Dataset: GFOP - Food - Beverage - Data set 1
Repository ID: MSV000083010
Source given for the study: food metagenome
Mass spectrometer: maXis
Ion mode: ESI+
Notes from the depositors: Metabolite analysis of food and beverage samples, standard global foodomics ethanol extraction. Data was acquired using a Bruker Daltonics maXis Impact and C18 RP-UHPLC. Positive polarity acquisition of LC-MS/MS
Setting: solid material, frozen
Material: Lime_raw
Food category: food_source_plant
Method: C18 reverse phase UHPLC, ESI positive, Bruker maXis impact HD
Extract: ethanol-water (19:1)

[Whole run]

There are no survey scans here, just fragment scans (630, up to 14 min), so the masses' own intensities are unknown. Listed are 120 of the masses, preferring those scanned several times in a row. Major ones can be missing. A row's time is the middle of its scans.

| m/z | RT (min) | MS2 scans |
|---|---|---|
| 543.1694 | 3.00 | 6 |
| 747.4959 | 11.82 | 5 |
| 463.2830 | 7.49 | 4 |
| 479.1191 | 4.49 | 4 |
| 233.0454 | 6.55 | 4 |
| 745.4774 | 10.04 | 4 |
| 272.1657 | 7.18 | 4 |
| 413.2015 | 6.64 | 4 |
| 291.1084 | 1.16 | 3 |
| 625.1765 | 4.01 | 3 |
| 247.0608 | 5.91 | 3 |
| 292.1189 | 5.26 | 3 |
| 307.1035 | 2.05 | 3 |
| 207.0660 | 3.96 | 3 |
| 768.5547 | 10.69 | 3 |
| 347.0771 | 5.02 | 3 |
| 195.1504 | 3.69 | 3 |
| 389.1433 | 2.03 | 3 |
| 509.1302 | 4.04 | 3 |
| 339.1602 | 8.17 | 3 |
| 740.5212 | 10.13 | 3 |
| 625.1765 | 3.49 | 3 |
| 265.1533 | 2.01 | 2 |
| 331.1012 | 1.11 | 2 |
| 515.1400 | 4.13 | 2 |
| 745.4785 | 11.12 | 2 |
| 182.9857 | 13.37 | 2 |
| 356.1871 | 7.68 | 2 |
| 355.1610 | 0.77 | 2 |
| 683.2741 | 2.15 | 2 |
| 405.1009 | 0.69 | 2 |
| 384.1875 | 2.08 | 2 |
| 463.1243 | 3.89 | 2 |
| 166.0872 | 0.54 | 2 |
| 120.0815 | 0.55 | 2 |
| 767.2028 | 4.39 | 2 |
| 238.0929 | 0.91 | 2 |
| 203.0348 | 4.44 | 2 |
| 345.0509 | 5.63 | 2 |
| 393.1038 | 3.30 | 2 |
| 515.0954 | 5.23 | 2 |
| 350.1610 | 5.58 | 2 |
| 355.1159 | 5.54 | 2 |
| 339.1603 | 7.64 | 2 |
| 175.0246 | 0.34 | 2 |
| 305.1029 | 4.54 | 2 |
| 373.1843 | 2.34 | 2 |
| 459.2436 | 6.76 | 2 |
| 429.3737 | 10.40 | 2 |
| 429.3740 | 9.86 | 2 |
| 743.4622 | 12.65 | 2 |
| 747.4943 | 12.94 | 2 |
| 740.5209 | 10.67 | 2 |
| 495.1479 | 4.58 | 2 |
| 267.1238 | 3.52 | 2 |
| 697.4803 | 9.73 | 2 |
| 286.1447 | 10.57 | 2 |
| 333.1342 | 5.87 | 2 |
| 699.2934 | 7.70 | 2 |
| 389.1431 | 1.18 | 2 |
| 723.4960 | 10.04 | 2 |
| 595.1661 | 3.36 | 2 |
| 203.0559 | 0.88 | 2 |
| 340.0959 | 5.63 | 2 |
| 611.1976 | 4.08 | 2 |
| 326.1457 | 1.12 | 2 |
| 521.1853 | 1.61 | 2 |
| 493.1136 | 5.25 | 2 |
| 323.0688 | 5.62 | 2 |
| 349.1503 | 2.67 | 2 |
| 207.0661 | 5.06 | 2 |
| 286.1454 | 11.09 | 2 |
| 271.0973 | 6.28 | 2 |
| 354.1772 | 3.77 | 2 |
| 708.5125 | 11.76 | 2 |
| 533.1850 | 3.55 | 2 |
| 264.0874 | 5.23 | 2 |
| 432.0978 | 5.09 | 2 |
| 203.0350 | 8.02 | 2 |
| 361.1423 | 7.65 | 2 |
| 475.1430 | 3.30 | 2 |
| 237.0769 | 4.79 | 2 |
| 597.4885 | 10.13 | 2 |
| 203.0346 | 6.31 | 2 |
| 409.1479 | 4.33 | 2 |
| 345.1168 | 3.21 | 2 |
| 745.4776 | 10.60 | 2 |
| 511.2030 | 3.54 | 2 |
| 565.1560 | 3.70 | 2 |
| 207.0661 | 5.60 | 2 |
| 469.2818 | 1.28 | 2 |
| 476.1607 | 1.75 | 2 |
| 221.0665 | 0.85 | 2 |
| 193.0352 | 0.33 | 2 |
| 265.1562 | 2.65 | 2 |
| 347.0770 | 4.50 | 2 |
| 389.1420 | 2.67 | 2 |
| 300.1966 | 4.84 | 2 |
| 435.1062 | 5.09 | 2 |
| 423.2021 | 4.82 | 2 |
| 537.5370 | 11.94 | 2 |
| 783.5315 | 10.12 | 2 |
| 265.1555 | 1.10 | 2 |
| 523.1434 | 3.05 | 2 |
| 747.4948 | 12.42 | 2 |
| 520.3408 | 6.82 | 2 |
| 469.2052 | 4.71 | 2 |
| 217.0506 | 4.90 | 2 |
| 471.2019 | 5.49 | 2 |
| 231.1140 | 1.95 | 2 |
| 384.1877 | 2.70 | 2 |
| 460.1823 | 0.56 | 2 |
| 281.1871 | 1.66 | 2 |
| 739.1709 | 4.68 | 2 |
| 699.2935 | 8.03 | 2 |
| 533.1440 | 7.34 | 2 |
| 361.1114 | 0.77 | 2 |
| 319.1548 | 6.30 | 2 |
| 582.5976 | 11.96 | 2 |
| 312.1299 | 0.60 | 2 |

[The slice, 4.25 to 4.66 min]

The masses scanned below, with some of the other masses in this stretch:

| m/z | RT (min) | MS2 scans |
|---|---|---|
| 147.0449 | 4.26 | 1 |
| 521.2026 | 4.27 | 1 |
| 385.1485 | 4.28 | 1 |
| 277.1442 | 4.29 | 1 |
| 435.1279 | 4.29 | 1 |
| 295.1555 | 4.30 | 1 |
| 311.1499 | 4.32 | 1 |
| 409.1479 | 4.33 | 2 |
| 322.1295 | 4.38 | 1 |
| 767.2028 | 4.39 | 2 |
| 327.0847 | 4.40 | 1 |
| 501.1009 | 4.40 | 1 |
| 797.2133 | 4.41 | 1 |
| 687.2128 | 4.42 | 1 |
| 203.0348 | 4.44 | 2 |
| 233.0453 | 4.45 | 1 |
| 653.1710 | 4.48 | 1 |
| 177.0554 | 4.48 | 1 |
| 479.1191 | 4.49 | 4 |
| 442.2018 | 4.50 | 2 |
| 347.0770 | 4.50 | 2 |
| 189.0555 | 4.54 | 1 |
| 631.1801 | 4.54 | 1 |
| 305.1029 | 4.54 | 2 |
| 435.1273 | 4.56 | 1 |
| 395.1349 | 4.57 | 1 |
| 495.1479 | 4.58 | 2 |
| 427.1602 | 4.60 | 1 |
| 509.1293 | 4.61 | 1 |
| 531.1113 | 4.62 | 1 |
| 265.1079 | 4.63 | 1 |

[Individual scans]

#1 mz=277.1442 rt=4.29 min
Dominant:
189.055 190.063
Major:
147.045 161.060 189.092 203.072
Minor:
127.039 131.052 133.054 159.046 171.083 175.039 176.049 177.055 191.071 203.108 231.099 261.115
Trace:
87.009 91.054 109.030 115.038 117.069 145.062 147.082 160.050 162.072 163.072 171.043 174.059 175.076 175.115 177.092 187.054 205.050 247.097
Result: Likely formula C16H20O4 ([M+H]+, ion C16H21O4+). (p = 0.91).
Peaks: 87.009 C3H3O3+; 91.054 C7H7+; 109.030 C6H5O2+; 127.039 C6H7O3+; 147.045 C9H7O2+; 147.082 C10H11O+; 161.060 C10H9O2+; 175.039 C10H7O3+; 175.076 C11H11O2+; 177.055 C10H9O3+; 177.092 C11H13O2+; 189.055 C11H9O3+ (C5H12O lost); 189.092 C12H13O2+ (C4H8O2 lost); 190.063 C11H10O3+•; 191.071 C11H11O3+ (C5H10O lost); 203.072 C12H11O3+ (C4H10O lost); 203.108 C13H15O2+ (C3H6O2 lost); 205.050 C11H9O4+ (C5H12 lost); 247.097 C14H15O4+ (C2H6 lost); 261.115 C15H17O4+ (CH4 lost)

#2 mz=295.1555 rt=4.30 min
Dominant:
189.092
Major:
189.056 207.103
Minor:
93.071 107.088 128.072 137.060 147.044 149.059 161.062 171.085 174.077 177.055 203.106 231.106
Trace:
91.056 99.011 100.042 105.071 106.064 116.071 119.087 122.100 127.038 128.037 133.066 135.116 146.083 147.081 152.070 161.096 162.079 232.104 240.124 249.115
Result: Tentative composition C16H23O5+.

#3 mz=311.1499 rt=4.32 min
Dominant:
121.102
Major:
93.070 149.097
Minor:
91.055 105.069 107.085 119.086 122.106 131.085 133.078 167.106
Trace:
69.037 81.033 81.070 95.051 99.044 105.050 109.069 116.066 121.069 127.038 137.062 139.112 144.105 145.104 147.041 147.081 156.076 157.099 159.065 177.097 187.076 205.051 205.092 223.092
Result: Composition C16H23O6+; not identified further. (p = 1.00).
Peaks: 81.033 C5H5O+; 81.070 C6H9+; 91.055 C7H7+; 93.070 C7H9+; 99.044 C5H7O2+; 105.069 C8H9+; 119.086 C9H11+; 121.102 C9H13+; 131.085 C10H11+; 139.112 C9H15O+; 147.081 C10H11O+; 149.097 C10H13O+

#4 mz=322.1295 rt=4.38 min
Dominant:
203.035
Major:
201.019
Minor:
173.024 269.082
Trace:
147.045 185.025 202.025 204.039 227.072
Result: Heraclenol, C16H16O6, [M+NH4]+, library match (level 2). SMILES c1(=O)ccc2cc3ccoc3c(OCC(O)C(C)(C)O)c2o1.
Peaks: 147.045 C9H7O2+; 203.035 C11H7O4+; 227.072 C14H11O3+; 269.082 C16H13O4+ (2 H2O + NH3 lost)

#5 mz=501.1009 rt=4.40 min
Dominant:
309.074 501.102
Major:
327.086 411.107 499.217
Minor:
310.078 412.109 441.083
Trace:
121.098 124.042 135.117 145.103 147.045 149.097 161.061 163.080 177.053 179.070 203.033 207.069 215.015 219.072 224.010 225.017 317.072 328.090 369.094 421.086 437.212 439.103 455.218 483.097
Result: Tentative composition C22H22NaO12+. (p = 0.89).
Peaks: 135.117 C10H15+; 145.103 C11H13+; 147.045 C9H7O2+; 149.097 C10H13O+; 161.061 C10H9O2+; 177.053 C8H10NaO3+; 179.070 C10H11O3+; 203.033 C9H8NaO4+; 225.017 C11H6NaO4+; 309.074 C16H14NaO5+; 327.086 C16H16NaO6+; 369.094 C18H18NaO7+; 411.107 C20H20NaO8+ (C2H2O4 lost); 439.103 C21H20NaO9+ (CH2O3 lost); 441.083 C20H18NaO10+ (C2H4O2 lost); 501.102 precursor

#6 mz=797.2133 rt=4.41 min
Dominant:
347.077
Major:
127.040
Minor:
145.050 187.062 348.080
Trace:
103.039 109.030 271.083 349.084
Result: Composition C35H41O21+; not identified further. (p = 0.99).
Peaks: 103.039 C4H7O3+; 109.030 C6H5O2+; 127.040 C6H7O3+; 145.050 C6H9O4+; 187.062 C8H11O5+; 271.083 C12H15O7+; 347.077 C17H15O8+

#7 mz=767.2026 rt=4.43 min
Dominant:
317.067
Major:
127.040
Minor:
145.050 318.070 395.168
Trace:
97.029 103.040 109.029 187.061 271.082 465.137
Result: Likely formula C34H38O20 ([M+H]+, ion C34H39O20+). (p = 0.86).
Peaks: 97.029 C5H5O2+; 103.040 C4H7O3+; 109.029 C6H5O2+; 127.040 C6H7O3+; 145.050 C6H9O4+; 187.061 C8H11O5+; 271.082 C12H15O7+; 317.067 C16H13O7+; 395.168 C27H23O3+
Structure candidates for C34H38O20 [M+H]+, most likely first: 0.11 COc1cc(-c2oc3cc(O)cc(O)c3c(=O)c2OC2OC(COC(=O)CC(C)(O)CC(=O)O)C(O)C(O)C2OC2OC(C)C(=O)C(O)C2O)ccc1O (in silico); 0.89 something else

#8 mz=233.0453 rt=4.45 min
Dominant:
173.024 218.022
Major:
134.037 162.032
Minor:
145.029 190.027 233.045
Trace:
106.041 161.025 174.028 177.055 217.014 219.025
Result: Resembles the [M+H]+ spectrum of methoxsalen (COc1c2occc2cc2ccc(=O)oc12, m/z 217.0495); the precursor differs by +O. That gives C12H8O5 ([M+H]+). The link is tentative.
Peaks: 134.037 C8H6O2+•; 145.029 C9H5O2+ (C3H4O3 lost); 161.025 C9H5O3+ (C3H4O2 lost); 162.032 C9H6O3+•; 177.055 C10H9O3+ (C2O2 lost); 190.027 C10H6O4+•; 218.022 C11H6O5+•; 233.045 precursor

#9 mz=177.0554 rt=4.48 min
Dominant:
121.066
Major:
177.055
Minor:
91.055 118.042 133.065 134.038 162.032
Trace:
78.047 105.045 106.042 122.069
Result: [M+H]+ of herniarin (C10H8O3); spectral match. c1cc2ccc(=O)oc2cc1OC.
Peaks: 91.055 C7H7+ (C3H2O3 lost); 118.042 C8H6O+•; 121.066 C8H9O+ (C2O2 lost); 133.065 C9H9O+ (CO2 lost); 134.038 C8H6O2+•; 162.032 C9H6O3+•; 177.055 precursor

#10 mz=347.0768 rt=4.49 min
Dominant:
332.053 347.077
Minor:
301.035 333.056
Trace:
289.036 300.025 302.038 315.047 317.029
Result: Level 3: C17H14O8 | [M+H]+ | Limocitrin or isomer | COc1cc(-c2oc3c(OC)c(O)cc(O)c3c(=O)c2O)ccc1O. Class: Phenylpropanoids and polyketides / Flavonoids.
Peaks: 289.036 C14H9O7+ (C3H6O lost); 301.035 C15H9O7+ (C2H6O lost); 317.029 C15H9O8+ (C2H6 lost); 332.053 C16H12O8+•; 347.077 precursor

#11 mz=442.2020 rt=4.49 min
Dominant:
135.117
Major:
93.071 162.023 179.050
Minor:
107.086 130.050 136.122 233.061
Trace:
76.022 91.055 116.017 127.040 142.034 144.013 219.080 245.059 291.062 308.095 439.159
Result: [M+H]+ of C20H31N3O6S; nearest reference CC1=C(CNC(CCC(=O)NC(CS)C(=O)NCC(=O)O)C(=O)O)C(C)(C)CC=C1, or a close isomer.
Peaks: 76.022 C2H6NS+; 91.055 C7H7+; 93.071 C7H9+; 107.086 C8H11+; 116.017 C4H6NOS+; 130.050 C5H8NO3+; 135.117 C10H15+; 144.013 C5H6NO2S+; 162.023 C5H8NO3S+; 245.059 C9H13N2O4S+; 308.095 C15H18NO4S+

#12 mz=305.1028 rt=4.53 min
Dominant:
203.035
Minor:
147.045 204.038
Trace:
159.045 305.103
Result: Neutral formula C16H16O6 ([M+H]+); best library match Oxypeucedanin, SMILES CC(C)(O)C(O)COc1c2ccoc2cc2oc(=O)ccc12. Class: Phenylpropanoids and polyketides / Coumarins and derivatives.
Peaks: 147.045 C9H7O2+; 159.045 C10H7O2+; 203.035 C11H7O4+; 305.103 precursor

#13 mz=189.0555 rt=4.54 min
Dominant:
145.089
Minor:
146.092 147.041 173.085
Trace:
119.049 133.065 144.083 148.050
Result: Tentative composition C11H9O3+. Some main peaks are unassigned, so the spectrum may be mixed.

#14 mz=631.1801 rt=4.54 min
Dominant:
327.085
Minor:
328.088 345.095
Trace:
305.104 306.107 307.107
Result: Elutes with scan 12, and together they fit one molecule, C16H16O6, as [M+H]+ there and [2M+Na]+ here. The ion is then C32H32NaO12+.
Peaks: 305.104 C16H17O6+; 327.085 C16H16NaO6+

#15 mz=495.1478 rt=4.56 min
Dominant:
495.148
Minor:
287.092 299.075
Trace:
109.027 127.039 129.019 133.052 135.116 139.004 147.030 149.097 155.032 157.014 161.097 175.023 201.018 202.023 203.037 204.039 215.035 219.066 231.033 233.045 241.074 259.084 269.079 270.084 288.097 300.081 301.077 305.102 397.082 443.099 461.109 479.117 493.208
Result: Tentative composition C21H28NaO12+. (p = 0.54).
Peaks: 109.027 C4H6NaO2+; 127.039 C6H7O3+; 129.019 C5H5O4+; 147.030 C5H7O5+; 149.097 C10H13O+; 155.032 C5H8NaO4+; 157.014 C6H5O5+; 161.097 C11H13O+; 175.023 C4H8NaO6+; 201.018 C9H6NaO4+; 215.035 C12H7O4+; 219.066 C12H11O4+; 259.084 C11H15O7+; 269.079 C14H14NaO4+; 299.075 C11H16NaO8+; 479.117 C20H24NaO12+ (CH4 lost); 495.148 precursor

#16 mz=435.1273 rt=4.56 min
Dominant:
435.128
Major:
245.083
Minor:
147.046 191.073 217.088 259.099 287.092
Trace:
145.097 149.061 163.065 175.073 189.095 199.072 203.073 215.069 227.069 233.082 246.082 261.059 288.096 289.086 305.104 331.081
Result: Likely formula C19H24O10 ([M+Na]+, ion C19H24NaO10+). This scan alone may not settle the call. (p = 0.82).
Peaks: 149.061 C9H9O2+; 215.069 C11H12NaO3+; 217.088 C13H13O3+; 227.069 C12H12NaO3+; 233.082 C13H13O4+; 245.083 C14H13O4+; 259.099 C15H15O4+; 261.059 C8H14NaO8+; 305.104 C16H17O6+; 435.128 precursor
Structure candidates for C19H24O10 [M+Na]+, most likely first: 0.28 C=CCc1ccc(OC2OC(COC(=O)CC(=O)O)C(O)C(O)C2O)c(OC)c1; 0.72 something else

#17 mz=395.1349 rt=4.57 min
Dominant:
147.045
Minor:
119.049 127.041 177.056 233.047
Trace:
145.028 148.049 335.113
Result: Tentative composition C19H23O9+. (p = 0.76).
Peaks: 119.049 C8H7O+; 127.041 C6H7O3+; 145.028 C9H5O2+; 147.045 C9H7O2+; 177.056 C10H9O3+; 233.047 C12H9O5+; 335.113 C17H19O7+ (C2H4O2 lost)

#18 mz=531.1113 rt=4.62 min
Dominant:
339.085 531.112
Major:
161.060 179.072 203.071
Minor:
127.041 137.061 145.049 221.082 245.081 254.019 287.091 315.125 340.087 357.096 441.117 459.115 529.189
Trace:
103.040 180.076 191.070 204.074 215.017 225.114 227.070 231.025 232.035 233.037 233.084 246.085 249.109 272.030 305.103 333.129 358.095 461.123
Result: Tentative composition C23H24NaO13+. This scan alone may not settle the call. (p = 0.85).
Peaks: 103.040 C4H7O3+; 137.061 C8H9O2+; 145.049 C4H10NaO4+; 161.060 C10H9O2+; 179.072 C10H11O3+; 191.070 C11H11O3+; 203.071 C12H11O3+; 215.017 C6H8NaO7+; 221.082 C12H13O4+; 225.114 C12H17O4+; 254.019 C12H7NaO5+•; 315.125 C18H19O5+; 339.085 C17H16NaO6+; 357.096 C17H18NaO7+; 441.117 C21H22NaO9+ (C2H2O4 lost); 531.112 precursor

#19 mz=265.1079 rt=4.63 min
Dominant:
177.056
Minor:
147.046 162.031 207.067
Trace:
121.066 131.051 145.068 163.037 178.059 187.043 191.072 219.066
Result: Composition C14H17O5+; not identified further. This scan alone may not settle the call. (p = 0.95).
Peaks: 121.066 C8H9O+; 147.046 C9H7O2+; 162.031 C9H6O3+•; 177.056 C10H9O3+ (C4H8O2 lost); 191.072 C11H11O3+ (C3H6O2 lost); 207.067 C11H11O4+ (C3H6O lost); 219.066 C12H11O4+ (C2H6O lost)

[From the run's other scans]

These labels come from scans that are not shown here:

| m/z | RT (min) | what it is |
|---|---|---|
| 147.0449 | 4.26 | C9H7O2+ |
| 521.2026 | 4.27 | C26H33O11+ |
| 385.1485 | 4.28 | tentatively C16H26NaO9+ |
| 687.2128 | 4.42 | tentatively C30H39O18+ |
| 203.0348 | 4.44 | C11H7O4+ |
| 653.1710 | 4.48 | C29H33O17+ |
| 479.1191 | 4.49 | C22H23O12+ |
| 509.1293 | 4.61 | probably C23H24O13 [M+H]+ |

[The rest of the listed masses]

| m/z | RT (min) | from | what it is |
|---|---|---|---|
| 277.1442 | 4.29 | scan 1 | probably C16H20O4 [M+H]+ |
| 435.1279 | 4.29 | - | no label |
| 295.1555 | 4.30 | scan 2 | tentatively C16H23O5+ |
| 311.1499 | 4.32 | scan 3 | C16H23O6+ |
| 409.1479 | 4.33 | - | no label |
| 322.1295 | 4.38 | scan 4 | putatively Heraclenol, C16H16O6 [M+NH4]+ |
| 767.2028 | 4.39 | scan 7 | probably C34H38O20 [M+H]+ |
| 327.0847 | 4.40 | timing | probably [M+Na]+ of the molecule that gives 322.1295 (putatively Heraclenol) |
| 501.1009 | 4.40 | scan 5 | tentatively C22H22NaO12+ |
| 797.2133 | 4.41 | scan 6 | C35H41O21+ |
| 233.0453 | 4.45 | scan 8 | probably C12H8O5 [M+H]+ |
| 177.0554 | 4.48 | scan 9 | putatively herniarin, C10H8O3 [M+H]+ |
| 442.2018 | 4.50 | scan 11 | tentatively CC1=C(CNC(CCC(=O)NC(CS)C(=O)NCC(=O)O)C(=O)O)C(C)(C)CC=C1 or an isomer, C20H31N3O6S [M+H]+ |
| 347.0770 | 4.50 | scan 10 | tentatively Limocitrin or an isomer, C17H14O8 [M+H]+ |
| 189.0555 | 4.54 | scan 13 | tentatively C11H9O3+ (the spectrum may be mixed) |
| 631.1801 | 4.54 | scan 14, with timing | probably [2M+Na]+ of the molecule that gives 305.1029 (putatively Oxypeucedanin) |
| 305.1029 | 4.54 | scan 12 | putatively Oxypeucedanin, C16H16O6 [M+H]+ |
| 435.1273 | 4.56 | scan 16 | probably C19H24O10 [M+Na]+ |
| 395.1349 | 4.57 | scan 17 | tentatively C19H23O9+ |
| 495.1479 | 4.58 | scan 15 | tentatively C21H28NaO12+ |
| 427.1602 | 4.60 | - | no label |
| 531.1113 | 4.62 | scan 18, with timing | probably [M+Na]+ of the molecule that gives 509.1293 (C23H24O13) |
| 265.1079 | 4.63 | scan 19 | probably C14H17O5+ |

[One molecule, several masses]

- At 4.38 min, 2 masses probably come from one molecule, putatively Heraclenol (C16H16O6): 322.1295 [M+NH4]+ and 327.0847 [M+Na]+.
- At 4.54 min, 2 masses probably come from one molecule, putatively Oxypeucedanin (C16H16O6): 305.1029 [M+H]+ and 631.1801 [2M+Na]+.
- At 4.61 min, 2 masses probably come from one molecule, C23H24O13: 509.1293 [M+H]+ and 531.1113 [M+Na]+.